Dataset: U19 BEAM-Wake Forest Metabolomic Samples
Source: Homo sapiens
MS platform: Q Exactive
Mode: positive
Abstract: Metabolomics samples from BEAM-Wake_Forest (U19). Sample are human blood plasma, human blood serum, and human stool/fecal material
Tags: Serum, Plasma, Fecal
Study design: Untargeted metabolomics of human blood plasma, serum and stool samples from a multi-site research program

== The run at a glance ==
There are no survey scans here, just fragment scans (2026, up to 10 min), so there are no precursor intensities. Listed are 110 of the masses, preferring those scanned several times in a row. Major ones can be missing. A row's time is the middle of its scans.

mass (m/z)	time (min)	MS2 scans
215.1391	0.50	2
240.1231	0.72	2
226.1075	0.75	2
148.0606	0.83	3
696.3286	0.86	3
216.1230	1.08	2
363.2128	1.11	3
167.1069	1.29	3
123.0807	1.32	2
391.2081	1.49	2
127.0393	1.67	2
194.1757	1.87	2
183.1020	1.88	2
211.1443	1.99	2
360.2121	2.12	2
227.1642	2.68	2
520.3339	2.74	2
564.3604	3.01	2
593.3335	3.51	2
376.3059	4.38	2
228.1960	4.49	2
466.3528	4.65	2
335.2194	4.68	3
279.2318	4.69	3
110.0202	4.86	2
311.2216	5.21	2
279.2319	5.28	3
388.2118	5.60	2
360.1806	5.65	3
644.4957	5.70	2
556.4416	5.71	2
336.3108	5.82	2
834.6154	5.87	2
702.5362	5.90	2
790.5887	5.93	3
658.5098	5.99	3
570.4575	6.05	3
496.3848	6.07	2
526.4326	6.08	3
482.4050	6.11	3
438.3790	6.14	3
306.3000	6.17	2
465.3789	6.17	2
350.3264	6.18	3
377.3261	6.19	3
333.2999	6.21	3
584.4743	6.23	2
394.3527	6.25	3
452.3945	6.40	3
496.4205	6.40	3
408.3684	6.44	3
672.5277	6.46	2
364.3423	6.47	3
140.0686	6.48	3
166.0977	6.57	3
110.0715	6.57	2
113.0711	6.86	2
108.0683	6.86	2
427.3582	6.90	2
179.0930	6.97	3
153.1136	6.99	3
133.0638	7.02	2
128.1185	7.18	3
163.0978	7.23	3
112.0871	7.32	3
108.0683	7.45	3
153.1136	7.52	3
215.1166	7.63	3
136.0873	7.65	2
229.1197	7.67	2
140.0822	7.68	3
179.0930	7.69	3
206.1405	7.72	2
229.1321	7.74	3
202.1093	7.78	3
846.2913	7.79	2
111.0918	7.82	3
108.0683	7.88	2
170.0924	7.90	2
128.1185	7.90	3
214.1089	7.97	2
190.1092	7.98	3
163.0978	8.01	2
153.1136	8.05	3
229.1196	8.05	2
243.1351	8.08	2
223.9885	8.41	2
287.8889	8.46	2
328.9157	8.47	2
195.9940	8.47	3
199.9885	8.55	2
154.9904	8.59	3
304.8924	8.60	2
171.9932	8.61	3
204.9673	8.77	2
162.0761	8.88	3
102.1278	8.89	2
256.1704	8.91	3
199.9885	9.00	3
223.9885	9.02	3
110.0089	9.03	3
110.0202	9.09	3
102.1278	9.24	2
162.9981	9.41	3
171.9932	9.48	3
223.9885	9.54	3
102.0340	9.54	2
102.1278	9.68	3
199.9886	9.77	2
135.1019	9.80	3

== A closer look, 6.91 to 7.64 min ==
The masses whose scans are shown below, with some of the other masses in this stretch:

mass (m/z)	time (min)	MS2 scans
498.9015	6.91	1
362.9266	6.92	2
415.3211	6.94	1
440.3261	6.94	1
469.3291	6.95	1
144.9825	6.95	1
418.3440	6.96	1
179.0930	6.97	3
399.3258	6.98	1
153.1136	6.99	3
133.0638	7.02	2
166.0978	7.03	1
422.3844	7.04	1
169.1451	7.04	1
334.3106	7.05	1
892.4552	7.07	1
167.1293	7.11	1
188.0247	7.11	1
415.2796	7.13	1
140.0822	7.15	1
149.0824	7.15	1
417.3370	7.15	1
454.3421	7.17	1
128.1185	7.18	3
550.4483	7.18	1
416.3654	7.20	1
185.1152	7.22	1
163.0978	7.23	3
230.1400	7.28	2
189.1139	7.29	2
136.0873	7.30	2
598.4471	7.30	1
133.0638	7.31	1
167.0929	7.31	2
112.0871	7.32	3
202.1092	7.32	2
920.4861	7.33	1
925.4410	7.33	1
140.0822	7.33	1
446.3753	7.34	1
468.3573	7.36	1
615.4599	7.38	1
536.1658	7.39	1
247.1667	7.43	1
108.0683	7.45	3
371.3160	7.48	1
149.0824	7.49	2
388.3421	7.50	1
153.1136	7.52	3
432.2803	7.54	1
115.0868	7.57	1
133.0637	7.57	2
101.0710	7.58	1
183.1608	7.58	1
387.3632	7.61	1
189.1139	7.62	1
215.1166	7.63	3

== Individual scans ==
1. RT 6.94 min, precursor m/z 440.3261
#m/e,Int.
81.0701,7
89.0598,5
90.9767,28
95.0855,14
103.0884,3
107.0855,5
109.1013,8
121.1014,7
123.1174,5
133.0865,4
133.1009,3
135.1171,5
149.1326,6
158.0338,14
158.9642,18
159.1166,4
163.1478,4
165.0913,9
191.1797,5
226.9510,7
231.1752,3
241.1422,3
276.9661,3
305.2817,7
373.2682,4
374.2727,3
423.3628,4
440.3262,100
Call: Small ions: 165.0913 C10H13O2+, 159.1166 C12H15+, 149.1326 C11H17+, 135.1171 C10H15+, 133.1009 C10H13+, 133.0865 C6H13O3+, 123.1174 C9H15+, 121.1014 C9H13+, 109.1013 C8H13+, 107.0855 C8H11+, 95.0855 C7H11+, 89.0598 C4H9O2+, 81.0701 C6H9+. Commonly read as 89.0598 (polyethylene glycol unit), though other structures fit. Formula: undetermined. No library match.

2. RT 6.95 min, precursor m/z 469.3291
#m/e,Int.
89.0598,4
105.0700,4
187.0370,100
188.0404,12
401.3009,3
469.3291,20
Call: Best ion formula, uncertain: C28H46NaO4+. This ion alone may not settle the call.
Peak assignments:
469.3291 C28H46NaO4+ precursor
187.0370 C9H8NaO3+

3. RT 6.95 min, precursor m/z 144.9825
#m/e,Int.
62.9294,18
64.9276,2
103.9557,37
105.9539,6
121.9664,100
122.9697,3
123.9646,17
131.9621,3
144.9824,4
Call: Likely inorganic or metal-containing ion.

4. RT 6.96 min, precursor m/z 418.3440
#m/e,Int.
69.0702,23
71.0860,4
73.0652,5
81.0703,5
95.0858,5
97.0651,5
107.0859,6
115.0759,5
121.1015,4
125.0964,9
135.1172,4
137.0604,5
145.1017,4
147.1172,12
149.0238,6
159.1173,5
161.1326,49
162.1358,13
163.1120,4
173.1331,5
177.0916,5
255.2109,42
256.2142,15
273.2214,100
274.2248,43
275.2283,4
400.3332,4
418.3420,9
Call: Small ions: 173.1331 C13H17+, 161.1326 C12H17+, 147.1172 C11H15+, 125.0964 C8H13O+, 115.0759 C6H11O2+, 107.0859 C8H11+, 95.0858 C7H11+, 69.0702 C5H9+. Formula: undetermined. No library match.

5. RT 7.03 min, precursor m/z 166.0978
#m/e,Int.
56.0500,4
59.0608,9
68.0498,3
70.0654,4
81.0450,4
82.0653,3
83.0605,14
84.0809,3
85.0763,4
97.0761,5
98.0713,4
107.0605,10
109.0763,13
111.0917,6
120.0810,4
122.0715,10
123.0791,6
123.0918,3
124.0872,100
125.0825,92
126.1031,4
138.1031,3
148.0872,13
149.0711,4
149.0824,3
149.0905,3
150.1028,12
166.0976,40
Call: C8H12N3O+; most likely C8H11N3O as [M+H]+. No structure assigned.
Peak assignments:
166.0976 C8H12N3O+ precursor
149.0711 C8H9N2O+
148.0872 C8H10N3+
124.0872 C6H10N3+
122.0715 C6H8N3+
111.0917 C6H11N2+
109.0763 C6H9N2+
107.0605 C6H7N2+
98.0713 C4H8N3+
97.0761 C5H9N2+
83.0605 C4H7N2+
59.0608 C2H7N2+
56.0500 C3H6N+
Possible structures for C8H11N3O [M+H]+ (probability):
N-(2,5-dimethylpyrimidin-4-yl)acetamide, CC(=O)Nc1nc(C)ncc1C (in silico) (0.09)
CC(=O)Nc1cnc(C)nc1C (in silico) (0.04)
CC(=O)Nc1nc(C)cnc1C (in silico) (0.04)
other (0.83)

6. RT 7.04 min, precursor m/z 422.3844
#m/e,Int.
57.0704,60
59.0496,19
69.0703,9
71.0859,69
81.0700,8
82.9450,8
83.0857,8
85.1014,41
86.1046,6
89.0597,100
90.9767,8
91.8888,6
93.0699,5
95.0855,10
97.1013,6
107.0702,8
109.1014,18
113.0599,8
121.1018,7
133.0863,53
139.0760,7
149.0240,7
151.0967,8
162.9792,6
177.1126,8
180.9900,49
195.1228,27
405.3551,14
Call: [M+NH4]+ of C23H48O5; a weak lead is 2-[2-[2-(2-pentadecoxyethoxy)ethoxy]ethoxy]ethanol, CCCCCCCCCCCCCCCOCCOCCOCCOCCO or something close to it. Class: Organooxygen compounds.
Peak assignments:
195.1228 C8H19O5+
151.0967 C6H15O4+
139.0760 C8H11O2+
121.1018 C9H13+
113.0599 C6H9O2+
109.1014 C8H13+
107.0702 C4H11O3+
97.1013 C7H13+
95.0855 C7H11+
93.0699 C7H9+
85.1014 C6H13+
83.0857 C6H11+
81.0700 C6H9+
71.0859 C5H11+
69.0703 C5H9+
59.0496 C3H7O+
57.0704 C4H9+
Possible structures for C23H48O5 [M+NH4]+ (probability):
2-[2-[2-(2-pentadecoxyethoxy)ethoxy]ethoxy]ethanol, CCCCCCCCCCCCCCCOCCOCCOCCOCCO (0.38)
other (0.62)

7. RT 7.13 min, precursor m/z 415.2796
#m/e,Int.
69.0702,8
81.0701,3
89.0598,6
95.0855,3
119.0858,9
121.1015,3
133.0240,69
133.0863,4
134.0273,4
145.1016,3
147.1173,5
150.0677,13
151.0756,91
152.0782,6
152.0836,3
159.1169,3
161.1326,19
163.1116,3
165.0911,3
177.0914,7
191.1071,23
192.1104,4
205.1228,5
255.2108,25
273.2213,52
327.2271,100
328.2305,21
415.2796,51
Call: Small ions: 161.1326 C12H17+, 151.0756 C9H11O2+, 147.1173 C11H15+, 119.0858 C9H11+, 89.0598 C4H9O2+, 69.0702 C5H9+. Tentative formulas, best first: C23H44O2PS+ 0.41. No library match.

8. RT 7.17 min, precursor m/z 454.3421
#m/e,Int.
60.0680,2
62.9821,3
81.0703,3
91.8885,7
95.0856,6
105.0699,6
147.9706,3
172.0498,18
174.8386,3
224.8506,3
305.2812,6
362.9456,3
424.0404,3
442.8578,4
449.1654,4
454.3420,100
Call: Small ions: 105.0699 C8H9+, 95.0856 C7H11+, 81.0703 C6H9+. Formula: undetermined. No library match.

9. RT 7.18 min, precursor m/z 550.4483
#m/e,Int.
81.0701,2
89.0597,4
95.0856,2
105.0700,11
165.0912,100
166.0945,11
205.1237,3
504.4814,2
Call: Small ions: 165.0912 C10H13O2+, 105.0700 C8H9+. Tentative formulas, best first: C33H60NO5+ 0.17. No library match.

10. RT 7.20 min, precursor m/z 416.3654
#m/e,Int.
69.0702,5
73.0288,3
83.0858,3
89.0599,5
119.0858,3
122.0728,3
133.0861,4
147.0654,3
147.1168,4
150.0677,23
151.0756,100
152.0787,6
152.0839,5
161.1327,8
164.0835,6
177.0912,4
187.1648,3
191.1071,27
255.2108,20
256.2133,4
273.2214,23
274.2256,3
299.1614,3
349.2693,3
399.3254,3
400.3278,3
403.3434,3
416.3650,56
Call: Small ions: 161.1327 C12H17+, 151.0756 C9H11O2+, 89.0599 C4H9O2+. Formula: undetermined. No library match.

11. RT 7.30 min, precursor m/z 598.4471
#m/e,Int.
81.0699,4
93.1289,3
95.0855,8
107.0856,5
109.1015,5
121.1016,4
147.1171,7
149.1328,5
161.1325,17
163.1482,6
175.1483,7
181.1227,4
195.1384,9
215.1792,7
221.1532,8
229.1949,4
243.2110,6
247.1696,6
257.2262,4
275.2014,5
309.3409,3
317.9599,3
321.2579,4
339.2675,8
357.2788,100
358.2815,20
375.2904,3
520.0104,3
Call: C37H60NO5+; most likely C37H56O5 as [M+NH4]+. No structure assigned.
Peak assignments:
357.2788 C24H37O2+
275.2014 C18H27O2+
247.1696 C16H23O2+
243.2110 C18H27+
229.1949 C17H25+
221.1532 C14H21O2+
215.1792 C16H23+
195.1384 C12H19O2+
175.1483 C13H19+
163.1482 C12H19+
161.1325 C12H17+
149.1328 C11H17+
147.1171 C11H15+
109.1015 C8H13+
107.0856 C8H11+
95.0855 C7H11+
81.0699 C6H9+

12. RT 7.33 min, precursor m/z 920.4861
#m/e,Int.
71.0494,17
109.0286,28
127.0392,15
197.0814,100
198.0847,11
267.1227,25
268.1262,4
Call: C44H74NO19+; most likely C44H70O19 as [M+NH4]+. No structure assigned.
Peak assignments:
267.1227 C14H19O5+
197.0814 C10H13O4+
127.0392 C6H7O3+
109.0286 C6H5O2+
71.0494 C4H7O+
Possible structures for C44H70O19 [M+NH4]+ (probability):
CC(C)C(=O)OCC1OC(OC2(COC(=O)C(C)C)OC(COC(=O)C(C)C)C(OC(=O)C(C)C)C2OC(=O)C(C)C)C(OC(=O)C(C)C)C(OC(=O)C(C)C)C1OC(=O)C(C)C (0.24)
CC(C)C(=O)OCC1OC(OC2OC(COC(=O)C(C)C)C(OC(=O)C(C)C)C(OC(=O)C(C)C)C2OC(=O)C(C)C)C(OC(=O)C(C)C)C(OC(=O)C(C)C)C1OC(=O)C(C)C (0.11)
CC(C)C(=O)OCC1OC(OC2C(COC(=O)C(C)C)OC(OC(=O)C(C)C)C(OC(=O)C(C)C)C2OC(=O)C(C)C)C(OC(=O)C(C)C)C(OC(=O)C(C)C)C1OC(=O)C(C)C (0.10)
CCCC(=O)OCC1OC(OC2C(COC(=O)CCC)OC(OC(=O)CCC)C(OC(=O)CCC)C2OC(=O)CCC)C(OC(=O)CCC)C(OC(=O)CCC)C1OC(=O)CCC (0.06)
CCCC(=O)OCC1OC(OC2(COC(=O)CCC)OC(COC(=O)CCC)C(OC(=O)CCC)C2OC(=O)CCC)C(OC(=O)CCC)C(OC(=O)CCC)C1OC(=O)CCC (0.06)
other (0.43)

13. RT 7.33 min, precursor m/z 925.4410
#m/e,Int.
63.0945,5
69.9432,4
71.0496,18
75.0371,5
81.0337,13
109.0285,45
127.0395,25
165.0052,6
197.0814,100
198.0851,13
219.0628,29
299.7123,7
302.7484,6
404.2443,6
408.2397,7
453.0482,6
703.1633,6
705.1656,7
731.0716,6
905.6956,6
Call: Comes out with scan 12, and the two masses fit one molecule, C44H70O19, as [M+NH4]+ there and [M+Na]+ here. That would make the ion C44H70NaO19+.
Peak assignments:
453.0482 C13H18NaO16+
219.0628 C10H12NaO4+
197.0814 C10H13O4+
127.0395 C6H7O3+
109.0285 C6H5O2+
81.0337 C5H5O+
71.0496 C4H7O+

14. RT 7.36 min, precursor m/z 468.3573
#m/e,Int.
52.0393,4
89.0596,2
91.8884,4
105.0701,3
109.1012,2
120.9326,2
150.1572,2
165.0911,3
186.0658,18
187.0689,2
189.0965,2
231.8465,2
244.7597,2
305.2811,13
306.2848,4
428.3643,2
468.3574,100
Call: Small ions: 109.1012 C8H13+, 105.0701 C8H9+, 89.0596 C4H9O2+. Formula: undetermined. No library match.

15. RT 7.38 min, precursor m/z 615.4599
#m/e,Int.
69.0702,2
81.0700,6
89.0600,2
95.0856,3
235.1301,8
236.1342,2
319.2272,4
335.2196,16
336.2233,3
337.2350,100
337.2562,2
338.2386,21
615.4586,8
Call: Best ion formula, uncertain: C36H64NaO6+. A better scan would help confirm this.
Peak assignments:
615.4586 C36H64NaO6+ precursor
337.2350 C18H34NaO4+
335.2196 C18H32NaO4+
319.2272 C20H31O3+
235.1301 C12H20NaO3+
81.0700 C6H9+

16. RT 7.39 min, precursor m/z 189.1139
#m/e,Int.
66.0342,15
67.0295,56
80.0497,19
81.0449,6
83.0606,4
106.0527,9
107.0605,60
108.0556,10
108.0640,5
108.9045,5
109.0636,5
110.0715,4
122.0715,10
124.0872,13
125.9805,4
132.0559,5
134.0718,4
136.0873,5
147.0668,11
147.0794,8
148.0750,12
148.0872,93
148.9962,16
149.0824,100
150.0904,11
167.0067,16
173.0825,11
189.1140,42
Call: Best ion formula, uncertain: C10H13N4+.
Peak assignments:
189.1140 C10H13N4+ precursor
173.0825 C9H9N4+
150.0904 C7H10N4+•
149.0824 C7H9N4+
148.0872 C8H10N3+
148.0750 C7H8N4+•
147.0668 C7H7N4+
136.0873 C7H10N3+
134.0718 C7H8N3+
132.0559 C7H6N3+
124.0872 C6H10N3+
122.0715 C6H8N3+
110.0715 C5H8N3+
108.0556 C5H6N3+
107.0605 C6H7N2+
81.0449 C4H5N2+
80.0497 C5H6N+
67.0295 C3H3N2+
66.0342 C4H4N+

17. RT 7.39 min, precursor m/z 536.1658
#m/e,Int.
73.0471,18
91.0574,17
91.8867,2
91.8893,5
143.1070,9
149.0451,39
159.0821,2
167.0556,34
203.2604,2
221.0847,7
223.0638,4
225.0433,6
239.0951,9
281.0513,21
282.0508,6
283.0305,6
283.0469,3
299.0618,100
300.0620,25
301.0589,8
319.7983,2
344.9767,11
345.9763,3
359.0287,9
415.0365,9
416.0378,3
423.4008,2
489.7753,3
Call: Small ions: 149.0451 C5H9O5+, 143.1070 C8H15O2+. Formula: undetermined. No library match.

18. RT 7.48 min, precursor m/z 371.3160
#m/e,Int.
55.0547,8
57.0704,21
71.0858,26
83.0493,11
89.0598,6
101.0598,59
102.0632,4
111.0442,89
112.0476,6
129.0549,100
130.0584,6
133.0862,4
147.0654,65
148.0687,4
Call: Neutral formula C22H42O4 ([M+H]+); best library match Di(2-ethylhexyl) adipate, SMILES CCCCC(CC)COC(=O)CCCCC(=O)OCC(CC)CCCC. No standard was run, so an isomer is possible. Belongs to Fatty Acyls.
Peak assignments:
147.0654 C6H11O4+
129.0549 C6H9O3+
111.0442 C6H7O2+
101.0598 C5H9O2+
83.0493 C5H7O+
71.0858 C5H11+
57.0704 C4H9+ (piece *CCCC)
55.0547 C4H7+

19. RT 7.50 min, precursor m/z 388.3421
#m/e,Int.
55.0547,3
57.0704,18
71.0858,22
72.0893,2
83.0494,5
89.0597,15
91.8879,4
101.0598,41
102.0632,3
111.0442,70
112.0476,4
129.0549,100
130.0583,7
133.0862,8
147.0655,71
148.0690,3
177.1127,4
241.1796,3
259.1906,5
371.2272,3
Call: Comes out with scan 18, and the two masses fit one molecule, C22H42O4, as [M+H]+ there and [M+NH4]+ here. Likely Di(2-ethylhexyl) adipate, CCCCC(CC)COC(=O)CCCCC(=O)OCC(CC)CCCC (C22H42O4, [M+NH4]+). Class: Fatty Acyls. A better scan would help confirm this.
Peak assignments:
259.1906 C14H27O4+ (piece *OC(=O)CCCCC(=O)OCC(CC)CCCC)
147.0655 C6H11O4+
129.0549 C6H9O3+
111.0442 C6H7O2+
101.0598 C5H9O2+
83.0494 C5H7O+
71.0858 C5H11+
57.0704 C4H9+ (piece *CCCC)
Possible structures for C22H42O4 [M+NH4]+ (probability):
Di(2-ethylhexyl) adipate, CCCCC(CC)COC(=O)CCCCC(=O)OCC(CC)CCCC (0.87)
other (0.13)

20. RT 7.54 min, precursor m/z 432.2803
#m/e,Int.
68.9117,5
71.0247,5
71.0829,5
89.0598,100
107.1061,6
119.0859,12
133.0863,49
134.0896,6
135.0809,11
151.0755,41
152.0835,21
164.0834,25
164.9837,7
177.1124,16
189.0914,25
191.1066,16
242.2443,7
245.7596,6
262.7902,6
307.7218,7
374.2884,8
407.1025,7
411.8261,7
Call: Small ions: 151.0755 C9H11O2+, 135.0809 C9H11O+, 133.0863 C6H13O3+, 119.0859 C9H11+, 89.0598 C4H9O2+. Commonly read as 133.0863 (polyethylene glycol unit), 89.0598 (polyethylene glycol unit), though other structures fit. Formula: undetermined. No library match.

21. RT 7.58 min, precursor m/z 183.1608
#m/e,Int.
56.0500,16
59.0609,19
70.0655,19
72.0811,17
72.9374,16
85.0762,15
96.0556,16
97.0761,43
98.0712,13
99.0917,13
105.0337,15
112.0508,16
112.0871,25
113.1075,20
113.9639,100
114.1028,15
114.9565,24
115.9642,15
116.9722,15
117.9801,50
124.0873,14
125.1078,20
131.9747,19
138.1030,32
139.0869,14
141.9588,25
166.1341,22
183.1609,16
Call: Best ion formula, uncertain: C9H19N4+. The call may need more than this one scan.

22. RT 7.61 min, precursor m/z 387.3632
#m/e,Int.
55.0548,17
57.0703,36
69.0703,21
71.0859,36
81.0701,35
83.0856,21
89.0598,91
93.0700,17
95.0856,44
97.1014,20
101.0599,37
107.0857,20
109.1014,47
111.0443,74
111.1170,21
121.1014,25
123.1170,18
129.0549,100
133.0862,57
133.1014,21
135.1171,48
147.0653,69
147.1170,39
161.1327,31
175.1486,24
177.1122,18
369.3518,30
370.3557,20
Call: C27H47O+; most likely C27H46O as [M+H]+. No structure assigned.
Peak assignments:
369.3518 C27H45+
175.1486 C13H19+
161.1327 C12H17+
147.1170 C11H15+
135.1171 C10H15+
133.1014 C10H13+
123.1170 C9H15+
121.1014 C9H13+
111.1170 C8H15+
109.1014 C8H13+
107.0857 C8H11+
97.1014 C7H13+
95.0856 C7H11+
93.0700 C7H9+
83.0856 C6H11+
81.0701 C6H9+
71.0859 C5H11+
69.0703 C5H9+
57.0703 C4H9+
55.0548 C4H7+
Possible structures for C27H46O [M+H]+ (probability):
5alpha-cholest-7-en-3beta-ol, CC(C)CCCC(C)C1CCC2C3=CCC4CC(O)CCC4(C)C3CCC21C (0.16)
CC(C)CCCC(C)C1CCC2C3CC(O)C45CC4CCC5(C)C3CCC12C (0.06)
CC(C)CCCC(C)C1CCC2C3CCC4CC(O)CCC45CC35CCC12C (0.03)
other (0.75)

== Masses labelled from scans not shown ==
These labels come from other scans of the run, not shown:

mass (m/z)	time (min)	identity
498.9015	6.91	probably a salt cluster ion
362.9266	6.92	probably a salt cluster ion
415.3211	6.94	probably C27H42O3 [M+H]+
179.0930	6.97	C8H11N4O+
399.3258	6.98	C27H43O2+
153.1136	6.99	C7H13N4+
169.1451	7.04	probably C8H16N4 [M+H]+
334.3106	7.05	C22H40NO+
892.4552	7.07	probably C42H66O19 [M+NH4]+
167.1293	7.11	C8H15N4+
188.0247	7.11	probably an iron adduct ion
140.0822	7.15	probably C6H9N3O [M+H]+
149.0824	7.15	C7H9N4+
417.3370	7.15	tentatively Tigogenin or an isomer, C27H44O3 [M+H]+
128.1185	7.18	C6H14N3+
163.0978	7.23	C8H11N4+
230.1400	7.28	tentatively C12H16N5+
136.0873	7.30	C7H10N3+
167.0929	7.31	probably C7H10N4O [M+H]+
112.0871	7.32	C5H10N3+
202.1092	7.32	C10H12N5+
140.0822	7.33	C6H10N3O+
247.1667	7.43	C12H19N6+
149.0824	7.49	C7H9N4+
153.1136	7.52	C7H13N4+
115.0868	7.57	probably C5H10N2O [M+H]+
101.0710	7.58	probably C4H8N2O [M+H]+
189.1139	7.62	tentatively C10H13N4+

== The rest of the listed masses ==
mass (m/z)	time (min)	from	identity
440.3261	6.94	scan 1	not assigned
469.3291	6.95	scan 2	tentatively C28H46NaO4+
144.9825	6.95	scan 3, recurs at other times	probably an inorganic or metal-containing ion (perhaps background, or a peak's tail)
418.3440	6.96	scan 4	not assigned
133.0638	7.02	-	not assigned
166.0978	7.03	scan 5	probably C8H11N3O [M+H]+
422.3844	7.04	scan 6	tentatively 2-[2-[2-(2-pentadecoxyethoxy)ethoxy]ethoxy]ethanol or an isomer, C23H48O5 [M+NH4]+, usually a lab contaminant
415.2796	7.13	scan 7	not assigned
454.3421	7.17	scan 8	not assigned
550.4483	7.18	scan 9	not assigned
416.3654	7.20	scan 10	not assigned
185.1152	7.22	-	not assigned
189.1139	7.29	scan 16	tentatively C10H13N4+
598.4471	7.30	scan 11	probably C37H56O5 [M+NH4]+
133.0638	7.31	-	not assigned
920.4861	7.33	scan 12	probably C44H70O19 [M+NH4]+
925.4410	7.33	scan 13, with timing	probably [M+Na]+ of the molecule that gives 920.4861 (C44H70O19)
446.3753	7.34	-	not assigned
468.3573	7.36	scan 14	not assigned
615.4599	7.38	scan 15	tentatively C36H64NaO6+
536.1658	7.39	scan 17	not assigned
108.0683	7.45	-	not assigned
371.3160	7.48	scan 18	putatively Di(2-ethylhexyl) adipate, C22H42O4 [M+H]+, usually a lab contaminant
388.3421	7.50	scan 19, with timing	probably [M+NH4]+ of the molecule that gives 371.3160 (putatively Di(2-ethylhexyl) adipate), usually a lab contaminant
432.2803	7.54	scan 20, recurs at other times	not assigned (perhaps background, or a peak's tail)
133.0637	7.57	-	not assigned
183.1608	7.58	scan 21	tentatively C9H19N4+
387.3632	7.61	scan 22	probably C27H46O [M+H]+
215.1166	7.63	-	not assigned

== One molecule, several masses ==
- At 7.33 min, 2 masses probably come from one molecule, C44H70O19: 920.4861 [M+NH4]+ and 925.4410 [M+Na]+.
- At 7.48 min, 2 masses probably come from one molecule, putatively Di(2-ethylhexyl) adipate (C22H42O4), usually a lab contaminant: 371.3160 [M+H]+ and 388.3421 [M+NH4]+.